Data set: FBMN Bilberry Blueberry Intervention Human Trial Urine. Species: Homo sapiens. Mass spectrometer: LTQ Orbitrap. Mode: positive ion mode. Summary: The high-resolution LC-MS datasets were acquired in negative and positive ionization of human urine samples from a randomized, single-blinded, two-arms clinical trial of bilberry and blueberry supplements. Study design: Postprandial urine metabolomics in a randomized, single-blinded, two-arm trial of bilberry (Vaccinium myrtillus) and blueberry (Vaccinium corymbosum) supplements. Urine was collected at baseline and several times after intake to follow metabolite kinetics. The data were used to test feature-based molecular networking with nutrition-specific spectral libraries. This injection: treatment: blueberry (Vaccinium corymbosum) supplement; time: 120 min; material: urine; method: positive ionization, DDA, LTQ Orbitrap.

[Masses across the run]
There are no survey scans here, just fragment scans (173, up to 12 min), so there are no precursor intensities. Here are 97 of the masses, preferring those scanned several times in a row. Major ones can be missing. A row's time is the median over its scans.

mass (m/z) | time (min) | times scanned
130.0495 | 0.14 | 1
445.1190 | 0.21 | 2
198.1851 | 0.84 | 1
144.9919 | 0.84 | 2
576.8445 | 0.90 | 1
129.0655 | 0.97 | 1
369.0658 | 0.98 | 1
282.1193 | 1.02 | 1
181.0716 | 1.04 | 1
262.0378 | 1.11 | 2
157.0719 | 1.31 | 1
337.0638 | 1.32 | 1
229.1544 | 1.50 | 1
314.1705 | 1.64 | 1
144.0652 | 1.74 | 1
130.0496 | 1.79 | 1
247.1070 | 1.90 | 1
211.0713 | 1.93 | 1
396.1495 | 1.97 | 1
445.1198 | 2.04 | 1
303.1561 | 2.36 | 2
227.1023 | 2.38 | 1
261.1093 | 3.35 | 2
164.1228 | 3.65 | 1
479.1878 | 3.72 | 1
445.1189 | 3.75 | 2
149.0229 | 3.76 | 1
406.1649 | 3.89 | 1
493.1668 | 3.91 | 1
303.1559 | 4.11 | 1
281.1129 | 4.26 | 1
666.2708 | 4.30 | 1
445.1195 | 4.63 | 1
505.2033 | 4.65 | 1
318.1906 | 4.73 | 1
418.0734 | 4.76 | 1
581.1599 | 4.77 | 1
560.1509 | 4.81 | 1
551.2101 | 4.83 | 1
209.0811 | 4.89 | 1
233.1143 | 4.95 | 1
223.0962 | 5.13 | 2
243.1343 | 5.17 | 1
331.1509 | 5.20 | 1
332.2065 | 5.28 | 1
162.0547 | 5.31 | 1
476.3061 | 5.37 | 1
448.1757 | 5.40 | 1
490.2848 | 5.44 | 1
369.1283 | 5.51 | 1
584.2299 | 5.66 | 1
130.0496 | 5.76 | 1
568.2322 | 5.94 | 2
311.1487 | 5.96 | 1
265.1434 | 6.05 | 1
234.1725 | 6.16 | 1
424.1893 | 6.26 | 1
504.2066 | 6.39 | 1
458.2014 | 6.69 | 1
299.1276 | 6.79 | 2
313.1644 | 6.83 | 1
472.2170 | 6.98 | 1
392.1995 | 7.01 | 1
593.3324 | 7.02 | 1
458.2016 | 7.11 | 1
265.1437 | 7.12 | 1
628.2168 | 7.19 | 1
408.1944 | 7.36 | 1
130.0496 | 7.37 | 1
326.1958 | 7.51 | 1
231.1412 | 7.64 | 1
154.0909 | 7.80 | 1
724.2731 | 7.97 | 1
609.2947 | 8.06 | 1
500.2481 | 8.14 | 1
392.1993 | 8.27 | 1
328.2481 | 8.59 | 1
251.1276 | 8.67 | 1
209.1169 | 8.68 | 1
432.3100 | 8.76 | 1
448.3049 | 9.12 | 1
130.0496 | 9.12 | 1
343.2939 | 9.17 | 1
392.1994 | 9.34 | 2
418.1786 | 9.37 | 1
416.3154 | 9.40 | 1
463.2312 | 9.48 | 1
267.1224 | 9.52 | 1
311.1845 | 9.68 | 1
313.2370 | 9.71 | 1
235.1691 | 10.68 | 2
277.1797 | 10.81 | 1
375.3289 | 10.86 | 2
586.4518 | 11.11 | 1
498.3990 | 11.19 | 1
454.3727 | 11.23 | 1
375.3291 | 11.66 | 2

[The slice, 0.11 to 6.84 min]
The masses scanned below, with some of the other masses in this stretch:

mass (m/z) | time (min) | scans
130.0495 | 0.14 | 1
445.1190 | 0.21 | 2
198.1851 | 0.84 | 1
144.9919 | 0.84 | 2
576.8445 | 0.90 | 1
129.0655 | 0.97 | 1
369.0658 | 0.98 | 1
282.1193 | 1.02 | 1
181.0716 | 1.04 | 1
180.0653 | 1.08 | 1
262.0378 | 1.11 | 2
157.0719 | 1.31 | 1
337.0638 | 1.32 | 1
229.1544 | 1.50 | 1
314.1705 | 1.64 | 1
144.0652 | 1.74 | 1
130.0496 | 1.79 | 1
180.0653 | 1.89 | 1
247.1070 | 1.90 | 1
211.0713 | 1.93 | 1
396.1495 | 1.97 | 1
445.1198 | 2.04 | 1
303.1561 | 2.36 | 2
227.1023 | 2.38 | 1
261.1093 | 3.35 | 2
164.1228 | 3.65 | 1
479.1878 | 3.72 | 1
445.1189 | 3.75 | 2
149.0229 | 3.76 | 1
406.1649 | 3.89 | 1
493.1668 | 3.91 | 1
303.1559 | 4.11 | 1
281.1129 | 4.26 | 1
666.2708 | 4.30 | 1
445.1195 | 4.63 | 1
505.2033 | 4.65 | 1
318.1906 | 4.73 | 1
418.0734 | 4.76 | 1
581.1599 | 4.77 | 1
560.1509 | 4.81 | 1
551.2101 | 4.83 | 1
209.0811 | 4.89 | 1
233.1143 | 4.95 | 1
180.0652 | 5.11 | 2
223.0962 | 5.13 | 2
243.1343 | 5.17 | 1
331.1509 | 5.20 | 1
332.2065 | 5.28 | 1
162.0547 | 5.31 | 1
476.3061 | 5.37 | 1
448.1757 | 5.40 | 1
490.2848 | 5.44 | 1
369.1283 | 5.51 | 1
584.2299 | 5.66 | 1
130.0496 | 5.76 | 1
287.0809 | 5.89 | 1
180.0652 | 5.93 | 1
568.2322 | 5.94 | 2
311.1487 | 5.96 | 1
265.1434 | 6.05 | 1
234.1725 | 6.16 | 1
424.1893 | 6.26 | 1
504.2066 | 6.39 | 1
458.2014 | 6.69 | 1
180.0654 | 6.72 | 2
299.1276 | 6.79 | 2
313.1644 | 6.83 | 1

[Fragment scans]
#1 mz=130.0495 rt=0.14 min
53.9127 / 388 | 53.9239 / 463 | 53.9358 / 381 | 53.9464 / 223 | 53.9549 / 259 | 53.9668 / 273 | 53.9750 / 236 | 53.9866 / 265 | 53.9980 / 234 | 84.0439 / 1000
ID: Best ion formula, uncertain: C5H8NO3+. The call may need more than this one scan. Some main peaks are unassigned, so the spectrum may be mixed.

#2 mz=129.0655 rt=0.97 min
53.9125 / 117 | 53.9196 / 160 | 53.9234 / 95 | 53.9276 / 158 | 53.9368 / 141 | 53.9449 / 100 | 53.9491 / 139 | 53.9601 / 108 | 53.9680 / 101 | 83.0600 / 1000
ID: Best ion formula, uncertain: C5H9N2O2+. Some main peaks are unassigned, so the spectrum may be mixed.

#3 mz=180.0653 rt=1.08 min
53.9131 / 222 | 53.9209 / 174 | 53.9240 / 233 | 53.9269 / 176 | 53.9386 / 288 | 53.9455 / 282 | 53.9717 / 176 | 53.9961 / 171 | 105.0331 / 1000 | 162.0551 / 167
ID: Tentatively Hippuric acid, O=C(O)CNC(=O)c1ccccc1 or a related isomer (C9H9NO3, [M+H]+). Some main peaks are unassigned, so the spectrum may be mixed.

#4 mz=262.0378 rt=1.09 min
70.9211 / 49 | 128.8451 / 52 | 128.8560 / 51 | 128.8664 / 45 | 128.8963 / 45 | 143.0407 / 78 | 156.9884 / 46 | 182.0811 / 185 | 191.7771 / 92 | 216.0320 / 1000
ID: Tentatively tyrosine O-sulfate, NC(Cc1ccc(OS(=O)(=O)O)cc1)C(=O)O (C9H11NO6S, [M+H]+). A better scan would help confirm this. (p = 0.50).
Ranked candidates for C9H11NO6S [M+H]+: tyrosine O-sulfate, NC(Cc1ccc(OS(=O)(=O)O)cc1)C(=O)O: 0.50; other: 0.50
Assigned peaks: 216.0320 C8H10NO4S+ loss of CH2O2; 182.0811 C9H12NO3+ loss of SO3

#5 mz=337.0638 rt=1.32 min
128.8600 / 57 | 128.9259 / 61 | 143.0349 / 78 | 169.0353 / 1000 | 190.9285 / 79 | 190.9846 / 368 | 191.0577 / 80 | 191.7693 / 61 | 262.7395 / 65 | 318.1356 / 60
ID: Tentatively Uric acid, O=c1[nH]c(=O)c2[nH]c(O)nc2[nH]1 (C5H4N4O3, [2M+H]+). Another ion of the same compound would help confirm this. (p = 0.69).
Assigned peaks: 169.0353 C5H5N4O3+

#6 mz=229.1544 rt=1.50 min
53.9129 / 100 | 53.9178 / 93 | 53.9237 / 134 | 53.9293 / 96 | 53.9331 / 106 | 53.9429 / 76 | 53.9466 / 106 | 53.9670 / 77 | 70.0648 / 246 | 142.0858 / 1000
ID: C11H21N2O3+; most likely C11H20N2O3 as [M+H]+. No structure assigned. (p = 0.81). Likely class: Carboxylic acids and derivatives.
Assigned peaks: 142.0858 C7H12NO2+ loss of C4H9NO; 70.0648 C4H8N+

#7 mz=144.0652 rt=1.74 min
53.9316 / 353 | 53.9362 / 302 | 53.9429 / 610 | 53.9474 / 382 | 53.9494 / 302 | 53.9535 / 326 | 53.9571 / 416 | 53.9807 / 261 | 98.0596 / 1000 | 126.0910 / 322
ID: The ion is C6H10NO3+. Some main peaks are unassigned, so the spectrum may be mixed.

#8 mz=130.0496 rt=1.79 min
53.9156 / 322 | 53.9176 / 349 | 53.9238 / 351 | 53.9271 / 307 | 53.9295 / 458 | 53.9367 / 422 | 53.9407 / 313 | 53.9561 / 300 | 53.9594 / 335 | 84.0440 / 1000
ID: The ion is C5H8NO3+. A better scan would help confirm this. Some main peaks are unassigned, so the spectrum may be mixed.

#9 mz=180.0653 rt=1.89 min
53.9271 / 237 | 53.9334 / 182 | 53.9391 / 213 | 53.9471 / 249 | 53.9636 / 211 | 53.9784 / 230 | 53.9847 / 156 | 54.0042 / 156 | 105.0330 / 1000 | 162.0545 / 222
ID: Tentatively Hippuric acid, O=C(O)CNC(=O)c1ccccc1 or a related isomer (C9H9NO3, [M+H]+). Some main peaks are unassigned, so the spectrum may be mixed.

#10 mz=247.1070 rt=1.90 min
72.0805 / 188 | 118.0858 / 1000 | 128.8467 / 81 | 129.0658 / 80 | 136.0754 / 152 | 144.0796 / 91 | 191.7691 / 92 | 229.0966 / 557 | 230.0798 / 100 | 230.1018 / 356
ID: C13H15N2O3+; most likely C13H14N2O3 as [M+H]+. No structure assigned.

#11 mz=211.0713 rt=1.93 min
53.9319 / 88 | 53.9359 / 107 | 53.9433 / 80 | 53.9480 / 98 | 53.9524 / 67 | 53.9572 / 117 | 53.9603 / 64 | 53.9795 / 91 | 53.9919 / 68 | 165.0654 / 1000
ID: C9H11N2O4+; most likely C9H10N2O4 as [M+H]+. No structure assigned. (p = 0.83).
Assigned peaks: 165.0654 C8H9N2O2+ loss of CH2O2

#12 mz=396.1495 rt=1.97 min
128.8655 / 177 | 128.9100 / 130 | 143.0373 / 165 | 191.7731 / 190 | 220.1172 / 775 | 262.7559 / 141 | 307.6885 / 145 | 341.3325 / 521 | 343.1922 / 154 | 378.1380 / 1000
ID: Best ion formula, uncertain: C15H26NO11+. A better scan would help confirm this.

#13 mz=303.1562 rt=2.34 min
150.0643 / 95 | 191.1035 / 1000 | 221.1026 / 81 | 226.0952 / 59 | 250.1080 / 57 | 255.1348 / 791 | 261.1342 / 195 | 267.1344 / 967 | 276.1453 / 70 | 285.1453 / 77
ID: C14H19N6O2+; most likely C14H18N6O2 as [M+H]+. No structure assigned. (p = 0.88).
Ranked candidates for C14H18N6O2 [M+H]+: Nc1nc(NC2CC2)c2ncn(C=C3CC3(CO)CO)c2n1: 0.31; C=CCNc1nc(N)nc2c1ncn2C=C1CC1(CO)CO: 0.05; other: 0.64
Assigned peaks: 285.1453 C14H17N6O+ loss of H2O; 276.1453 C13H18N5O2+ loss of HCN; 267.1344 C14H15N6+ loss of 2 H2O; 261.1342 C13H17N4O2+ loss of CH2N2; 255.1348 C13H15N6+ loss of CH4O2; 250.1080 C14H12N5+ loss of 2 H2O + NH3; 221.1026 C10H13N4O2+ loss of C4H6N2; 191.1035 C8H11N6+

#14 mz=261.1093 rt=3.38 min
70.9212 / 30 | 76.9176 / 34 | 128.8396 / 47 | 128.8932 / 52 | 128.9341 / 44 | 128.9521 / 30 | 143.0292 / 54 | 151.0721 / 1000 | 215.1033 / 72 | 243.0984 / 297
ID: Losses from the precursor: H2O to 243.0984.

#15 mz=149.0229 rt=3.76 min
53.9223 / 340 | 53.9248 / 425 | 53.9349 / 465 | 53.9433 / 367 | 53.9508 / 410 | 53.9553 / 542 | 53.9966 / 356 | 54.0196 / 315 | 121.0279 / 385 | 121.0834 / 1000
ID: Reads as inorganic or metal-containing ion. (p = 0.65)

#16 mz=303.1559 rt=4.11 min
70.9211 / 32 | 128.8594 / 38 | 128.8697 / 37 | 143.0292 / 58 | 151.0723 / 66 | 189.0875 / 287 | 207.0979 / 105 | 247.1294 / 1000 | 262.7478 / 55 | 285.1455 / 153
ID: Losses from the precursor: H2O to 285.1455.

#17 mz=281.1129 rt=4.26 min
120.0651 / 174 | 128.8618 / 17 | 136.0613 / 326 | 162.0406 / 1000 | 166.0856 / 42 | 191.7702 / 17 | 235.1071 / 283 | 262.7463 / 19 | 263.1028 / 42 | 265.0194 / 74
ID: Best ion formula, uncertain: C13H17N2O5+.

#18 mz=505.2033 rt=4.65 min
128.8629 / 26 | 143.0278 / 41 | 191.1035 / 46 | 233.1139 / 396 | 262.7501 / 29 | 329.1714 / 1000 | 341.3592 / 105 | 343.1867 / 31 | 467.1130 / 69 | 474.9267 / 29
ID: Best ion formula, uncertain: C24H34NaO10+. (p = 0.81).
Assigned peaks: 329.1714 C18H26NaO4+; 233.1139 C12H18NaO3+; 191.1035 C10H16NaO2+

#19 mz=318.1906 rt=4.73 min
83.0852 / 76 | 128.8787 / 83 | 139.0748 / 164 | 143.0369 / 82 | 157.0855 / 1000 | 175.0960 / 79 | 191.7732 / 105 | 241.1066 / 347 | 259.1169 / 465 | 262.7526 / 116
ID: The ion is C15H28NO6+. (p = 1.00). Likely class: Fatty Acyls.
Assigned peaks: 259.1169 C12H19O6+ loss of C3H9N; 241.1066 C12H17O5+; 175.0960 C8H15O4+; 157.0855 C8H13O3+; 139.0748 C8H11O2+; 83.0852 C6H11+

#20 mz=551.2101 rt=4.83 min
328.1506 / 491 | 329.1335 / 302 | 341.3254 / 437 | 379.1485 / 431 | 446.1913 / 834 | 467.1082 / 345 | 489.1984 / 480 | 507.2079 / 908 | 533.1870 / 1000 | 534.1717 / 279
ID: Best ion formula, uncertain: C26H32N4NaO8+. Another ion of the same compound would help confirm this.

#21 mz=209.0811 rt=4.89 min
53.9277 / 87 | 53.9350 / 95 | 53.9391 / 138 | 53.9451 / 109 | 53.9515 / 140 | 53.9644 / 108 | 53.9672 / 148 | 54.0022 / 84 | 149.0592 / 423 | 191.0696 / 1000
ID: C11H13O4+; most likely C11H12O4 as [M+H]+. No structure assigned. (p = 0.90).
Assigned peaks: 191.0696 C11H11O3+ loss of H2O; 149.0592 C9H9O2+ loss of C2H4O2

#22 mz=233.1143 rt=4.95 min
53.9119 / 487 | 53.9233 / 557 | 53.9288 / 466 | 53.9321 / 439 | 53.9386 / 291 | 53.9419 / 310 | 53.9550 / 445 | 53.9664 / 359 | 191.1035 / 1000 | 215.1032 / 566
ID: Best ion formula, uncertain: C12H18NaO3+. Another ion of the same compound would help confirm this. Some main peaks are unassigned, so the spectrum may be mixed.

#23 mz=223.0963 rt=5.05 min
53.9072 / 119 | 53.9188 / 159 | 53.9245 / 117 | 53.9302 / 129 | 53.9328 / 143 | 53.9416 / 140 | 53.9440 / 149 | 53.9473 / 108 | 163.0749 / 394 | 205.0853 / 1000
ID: The ion is C12H15O4+. (p = 0.99).
Assigned peaks: 205.0853 C12H13O3+ loss of H2O; 163.0749 C10H11O2+ loss of C2H4O2

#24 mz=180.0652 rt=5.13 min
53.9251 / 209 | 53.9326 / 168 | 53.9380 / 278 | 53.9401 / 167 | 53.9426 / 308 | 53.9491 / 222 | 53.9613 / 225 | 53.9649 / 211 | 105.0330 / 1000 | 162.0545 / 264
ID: The ion is C9H10NO3+. A better scan would help confirm this. Some main peaks are unassigned, so the spectrum may be mixed.

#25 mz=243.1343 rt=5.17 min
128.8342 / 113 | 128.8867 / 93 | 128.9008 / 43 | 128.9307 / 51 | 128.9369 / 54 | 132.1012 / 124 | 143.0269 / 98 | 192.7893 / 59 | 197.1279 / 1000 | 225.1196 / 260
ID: C11H19N2O4+; most likely C11H18N2O4 as [M+H]+. No structure assigned. A better scan would help confirm this. (p = 0.87).
Ranked candidates for C11H18N2O4 [M+H]+: Pyroglutamylleucine, CC(C)CC(NC(=O)C1CCC(=O)N1)C(=O)O: 0.30; PyroglutamylIsoleucine, CCC(C)C(NC(=O)C1CCC(=O)N1)C(=O)O: 0.10; other: 0.60
Assigned peaks: 197.1279 C10H17N2O2+ loss of CH2O2; 132.1012 C6H14NO2+

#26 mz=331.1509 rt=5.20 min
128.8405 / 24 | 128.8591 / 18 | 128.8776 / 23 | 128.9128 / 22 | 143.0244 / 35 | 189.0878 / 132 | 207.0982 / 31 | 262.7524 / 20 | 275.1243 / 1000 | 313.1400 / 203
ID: Candidate ion formulas, none certain: C17H24NaO5+ 0.20. Losses from the precursor: H2O to 313.1400.

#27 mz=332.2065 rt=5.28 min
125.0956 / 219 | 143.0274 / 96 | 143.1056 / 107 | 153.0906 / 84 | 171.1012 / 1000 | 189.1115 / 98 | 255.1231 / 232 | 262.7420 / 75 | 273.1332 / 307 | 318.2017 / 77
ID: The ion is C16H30NO6+. (p = 1.00).
Assigned peaks: 273.1332 C13H21O6+ loss of C3H9N; 189.1115 C9H17O4+; 171.1012 C9H15O3+; 153.0906 C9H13O2+; 143.1056 C8H15O2+; 125.0956 C8H13O+

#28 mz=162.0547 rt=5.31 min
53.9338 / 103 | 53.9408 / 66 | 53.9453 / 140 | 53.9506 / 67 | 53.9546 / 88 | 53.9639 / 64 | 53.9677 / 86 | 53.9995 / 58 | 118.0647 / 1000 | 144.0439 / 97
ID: C9H8NO2+; most likely C9H7NO2 as [M+H]+. No structure assigned. (p = 0.97).
Ranked candidates for C9H7NO2 [M+H]+: Indole-3-carboxylic acid, O=C(O)c1c[nH]c2ccccc12: 0.24; Indole-5-carboxylic acid, O=C(O)c1ccc2[nH]ccc2c1: 0.07; other: 0.69
Assigned peaks: 144.0439 C9H6NO+ loss of H2O; 118.0647 C8H8N+ loss of CO2

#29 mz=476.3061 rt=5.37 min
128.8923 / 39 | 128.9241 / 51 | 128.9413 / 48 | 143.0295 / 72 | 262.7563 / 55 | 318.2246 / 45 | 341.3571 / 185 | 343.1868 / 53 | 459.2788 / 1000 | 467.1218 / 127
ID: Losses from the precursor: NH3 to 459.2788.

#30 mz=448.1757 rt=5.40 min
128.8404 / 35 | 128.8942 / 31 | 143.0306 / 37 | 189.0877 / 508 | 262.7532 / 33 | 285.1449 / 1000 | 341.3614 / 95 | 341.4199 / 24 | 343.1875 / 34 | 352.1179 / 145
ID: Unassigned.

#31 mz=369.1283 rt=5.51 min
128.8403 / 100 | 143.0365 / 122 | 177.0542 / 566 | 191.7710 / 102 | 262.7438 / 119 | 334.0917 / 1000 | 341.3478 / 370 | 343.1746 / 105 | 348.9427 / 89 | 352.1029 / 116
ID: Best ion formula, uncertain: C16H21N2O8+. A better scan would help confirm this. (p = 0.78).
Assigned peaks: 352.1029 C16H18NO8+ loss of NH3; 334.0917 C16H16NO7+ loss of H2O + NH3; 177.0542 C10H9O3+

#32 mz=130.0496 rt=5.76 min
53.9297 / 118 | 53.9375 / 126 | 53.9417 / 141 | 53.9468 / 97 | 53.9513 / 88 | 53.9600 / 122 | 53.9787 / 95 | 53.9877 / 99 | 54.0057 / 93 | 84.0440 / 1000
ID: The ion is C5H8NO3+. A better scan would help confirm this. (p = 0.94).
Ranked candidates: Pyroglutamic acid, O=C1CCC(C(=O)O)N1 as [M+H]+: 0.19; 4-hydroxy-2,3-dihydro-1H-pyrrole-2-carboxylic acid, O=C(O)C1CC(O)=CN1 as [M+H]+: 0.07; 1-formylazetidine-2-carboxylic acid, O=CN1CCC1C(=O)O as [M+H]+: 0.05; glutamic acid, NC(CCC(=O)O)C(=O)O as [M+H-H2O]+: 0.03; other: 0.66
Assigned peaks: 84.0440 C4H6NO+ loss of CH2O2

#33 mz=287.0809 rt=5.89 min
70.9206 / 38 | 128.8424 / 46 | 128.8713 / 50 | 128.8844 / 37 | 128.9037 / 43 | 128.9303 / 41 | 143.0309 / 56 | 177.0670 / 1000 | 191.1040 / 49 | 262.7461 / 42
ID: Best ion formula, uncertain: C9H21O6P2+. A better scan would help confirm this. (p = 0.72).
Ranked candidates for C9H20O6P2 [M+H]+: CCC1(COP(C)(=O)OC)COP(C)(=O)OC1: 0.24; other: 0.76
Assigned peaks: 177.0670 C7H14O3P+

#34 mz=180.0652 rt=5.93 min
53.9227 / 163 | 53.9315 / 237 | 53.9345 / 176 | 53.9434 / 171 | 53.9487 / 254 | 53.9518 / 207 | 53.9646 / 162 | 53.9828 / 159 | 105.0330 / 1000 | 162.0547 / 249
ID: Tentatively Hippuric acid, O=C(O)CNC(=O)c1ccccc1 or a related isomer (C9H9NO3, [M+H]+). Some main peaks are unassigned, so the spectrum may be mixed.

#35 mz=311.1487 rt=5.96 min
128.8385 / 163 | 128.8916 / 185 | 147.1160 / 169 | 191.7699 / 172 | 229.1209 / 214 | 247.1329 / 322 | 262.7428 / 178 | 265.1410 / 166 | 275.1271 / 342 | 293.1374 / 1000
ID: C16H23O6+; most likely C16H22O6 as [M+H]+. No structure assigned. (p = 0.78).
Assigned peaks: 293.1374 C16H21O5+ loss of H2O; 275.1271 C16H19O4+ loss of 2 H2O; 247.1329 C15H19O3+ loss of CH2O2 + H2O; 229.1209 C15H17O2+; 147.1160 C11H15+

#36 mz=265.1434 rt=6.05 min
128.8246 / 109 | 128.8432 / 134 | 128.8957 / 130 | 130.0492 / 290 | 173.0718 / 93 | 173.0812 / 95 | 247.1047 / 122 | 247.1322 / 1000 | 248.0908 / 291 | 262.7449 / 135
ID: Tentatively Gamma-CEHC, Cc1c(O)cc2c(c1C)OC(C)(CCC(=O)O)CC2 (C15H20O4, [M+H]+). Some main peaks are unassigned, so the spectrum may be mixed.

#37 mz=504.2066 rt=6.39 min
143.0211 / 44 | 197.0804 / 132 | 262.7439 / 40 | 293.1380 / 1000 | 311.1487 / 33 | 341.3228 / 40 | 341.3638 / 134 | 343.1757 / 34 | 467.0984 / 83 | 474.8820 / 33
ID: Best ion formula, uncertain: C22H34NO12+. (p = 0.55).
Assigned peaks: 293.1380 C16H21O5+; 197.0804 C10H13O4+

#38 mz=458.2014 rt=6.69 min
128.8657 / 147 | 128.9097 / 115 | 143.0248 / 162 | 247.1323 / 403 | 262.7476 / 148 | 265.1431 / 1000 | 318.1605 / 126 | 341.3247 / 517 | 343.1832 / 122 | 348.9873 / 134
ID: Best ion formula, uncertain: C21H32NO10+.

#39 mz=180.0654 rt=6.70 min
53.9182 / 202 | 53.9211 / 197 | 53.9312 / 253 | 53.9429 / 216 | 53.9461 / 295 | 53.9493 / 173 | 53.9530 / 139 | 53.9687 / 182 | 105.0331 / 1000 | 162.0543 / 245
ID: The ion is C9H10NO3+. A better scan would help confirm this. Some main peaks are unassigned, so the spectrum may be mixed.

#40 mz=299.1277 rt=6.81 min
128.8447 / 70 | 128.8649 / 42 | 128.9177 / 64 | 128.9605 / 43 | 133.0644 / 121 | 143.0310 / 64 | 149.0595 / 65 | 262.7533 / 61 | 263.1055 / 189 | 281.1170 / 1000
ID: C18H19O4+; most likely C18H18O4 as [M+H]+. No structure assigned. A better scan would help confirm this. (p = 0.81).
Ranked candidates for C18H18O4 [M+H]+: Enterolactone, O=C1OCC(Cc2cccc(O)c2)C1Cc1cccc(O)c1: 0.19; other: 0.81
Assigned peaks: 281.1170 C18H17O3+ loss of H2O; 263.1055 C18H15O2+ loss of 2 H2O; 149.0595 C9H9O2+; 133.0644 C9H9O+

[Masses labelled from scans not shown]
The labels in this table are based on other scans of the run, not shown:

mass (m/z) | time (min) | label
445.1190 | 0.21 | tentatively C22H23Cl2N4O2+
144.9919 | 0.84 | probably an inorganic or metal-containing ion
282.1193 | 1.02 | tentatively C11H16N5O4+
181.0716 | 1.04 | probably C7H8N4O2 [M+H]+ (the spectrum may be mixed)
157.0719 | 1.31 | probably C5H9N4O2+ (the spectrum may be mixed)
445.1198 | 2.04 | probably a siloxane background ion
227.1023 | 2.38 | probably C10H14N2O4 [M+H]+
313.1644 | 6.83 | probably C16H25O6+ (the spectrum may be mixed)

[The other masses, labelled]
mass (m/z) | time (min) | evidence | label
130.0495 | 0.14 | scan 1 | tentatively C5H8NO3+ (the spectrum may be mixed)
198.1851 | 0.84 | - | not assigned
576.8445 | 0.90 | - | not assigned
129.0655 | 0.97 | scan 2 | tentatively C5H9N2O2+ (the spectrum may be mixed)
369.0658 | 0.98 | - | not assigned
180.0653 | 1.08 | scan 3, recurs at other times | tentatively Hippuric acid or an isomer, C9H9NO3 [M+H]+ (the spectrum may be mixed) (perhaps background, or a peak's tail)
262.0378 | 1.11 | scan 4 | tentatively tyrosine O-sulfate, C9H11NO6S [M+H]+
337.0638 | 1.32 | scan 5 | tentatively Uric acid, C5H4N4O3 [2M+H]+
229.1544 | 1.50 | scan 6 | probably C11H20N2O3 [M+H]+
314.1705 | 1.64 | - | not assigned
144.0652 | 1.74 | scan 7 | probably C6H10NO3+ (the spectrum may be mixed)
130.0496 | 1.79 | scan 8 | probably C5H8NO3+ (the spectrum may be mixed)
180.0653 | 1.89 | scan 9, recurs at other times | tentatively Hippuric acid or an isomer, C9H9NO3 [M+H]+ (the spectrum may be mixed) (perhaps background, or a peak's tail)
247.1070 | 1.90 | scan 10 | probably C13H14N2O3 [M+H]+
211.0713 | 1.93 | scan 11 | probably C9H10N2O4 [M+H]+
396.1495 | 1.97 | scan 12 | tentatively C15H26NO11+
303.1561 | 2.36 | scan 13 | probably C14H18N6O2 [M+H]+
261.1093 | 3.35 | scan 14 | not assigned
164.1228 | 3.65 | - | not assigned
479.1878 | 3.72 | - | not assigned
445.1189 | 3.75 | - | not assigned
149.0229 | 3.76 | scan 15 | probably an inorganic or metal-containing ion
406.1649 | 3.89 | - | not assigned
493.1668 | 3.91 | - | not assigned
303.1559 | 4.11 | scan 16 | not assigned
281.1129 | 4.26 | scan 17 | tentatively C13H17N2O5+
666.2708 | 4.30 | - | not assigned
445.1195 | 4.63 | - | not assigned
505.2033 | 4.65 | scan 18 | tentatively C24H34NaO10+
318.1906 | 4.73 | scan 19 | C15H28NO6+
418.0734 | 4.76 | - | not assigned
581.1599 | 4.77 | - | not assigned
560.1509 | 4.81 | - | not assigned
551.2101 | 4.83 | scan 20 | tentatively C26H32N4NaO8+
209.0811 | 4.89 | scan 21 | probably C11H12O4 [M+H]+
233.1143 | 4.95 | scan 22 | tentatively C12H18NaO3+ (the spectrum may be mixed)
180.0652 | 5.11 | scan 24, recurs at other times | probably C9H10NO3+ (the spectrum may be mixed) (perhaps background, or a peak's tail)
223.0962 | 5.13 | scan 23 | C12H15O4+
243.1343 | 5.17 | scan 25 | probably C11H18N2O4 [M+H]+
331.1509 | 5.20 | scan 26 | not assigned
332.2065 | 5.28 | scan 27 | C16H30NO6+
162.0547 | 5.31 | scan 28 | probably C9H7NO2 [M+H]+
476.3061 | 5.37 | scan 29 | not assigned
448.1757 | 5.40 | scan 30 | not assigned
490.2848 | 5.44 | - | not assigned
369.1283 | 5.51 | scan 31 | tentatively C16H21N2O8+
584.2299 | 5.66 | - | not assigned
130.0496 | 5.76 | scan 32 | probably C5H8NO3+
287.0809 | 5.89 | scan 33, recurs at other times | tentatively C9H21O6P2+ (perhaps background, or a peak's tail)
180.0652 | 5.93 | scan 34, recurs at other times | tentatively Hippuric acid or an isomer, C9H9NO3 [M+H]+ (the spectrum may be mixed) (perhaps background, or a peak's tail)
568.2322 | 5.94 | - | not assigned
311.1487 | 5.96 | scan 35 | probably C16H22O6 [M+H]+
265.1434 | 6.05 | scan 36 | tentatively Gamma-CEHC, C15H20O4 [M+H]+ (the spectrum may be mixed)
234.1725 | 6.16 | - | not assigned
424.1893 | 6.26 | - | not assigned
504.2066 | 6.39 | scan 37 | tentatively C22H34NO12+
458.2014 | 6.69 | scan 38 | tentatively C21H32NO10+
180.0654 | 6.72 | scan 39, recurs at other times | probably C9H10NO3+ (the spectrum may be mixed) (perhaps background, or a peak's tail)
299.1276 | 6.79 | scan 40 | probably C18H18O4 [M+H]+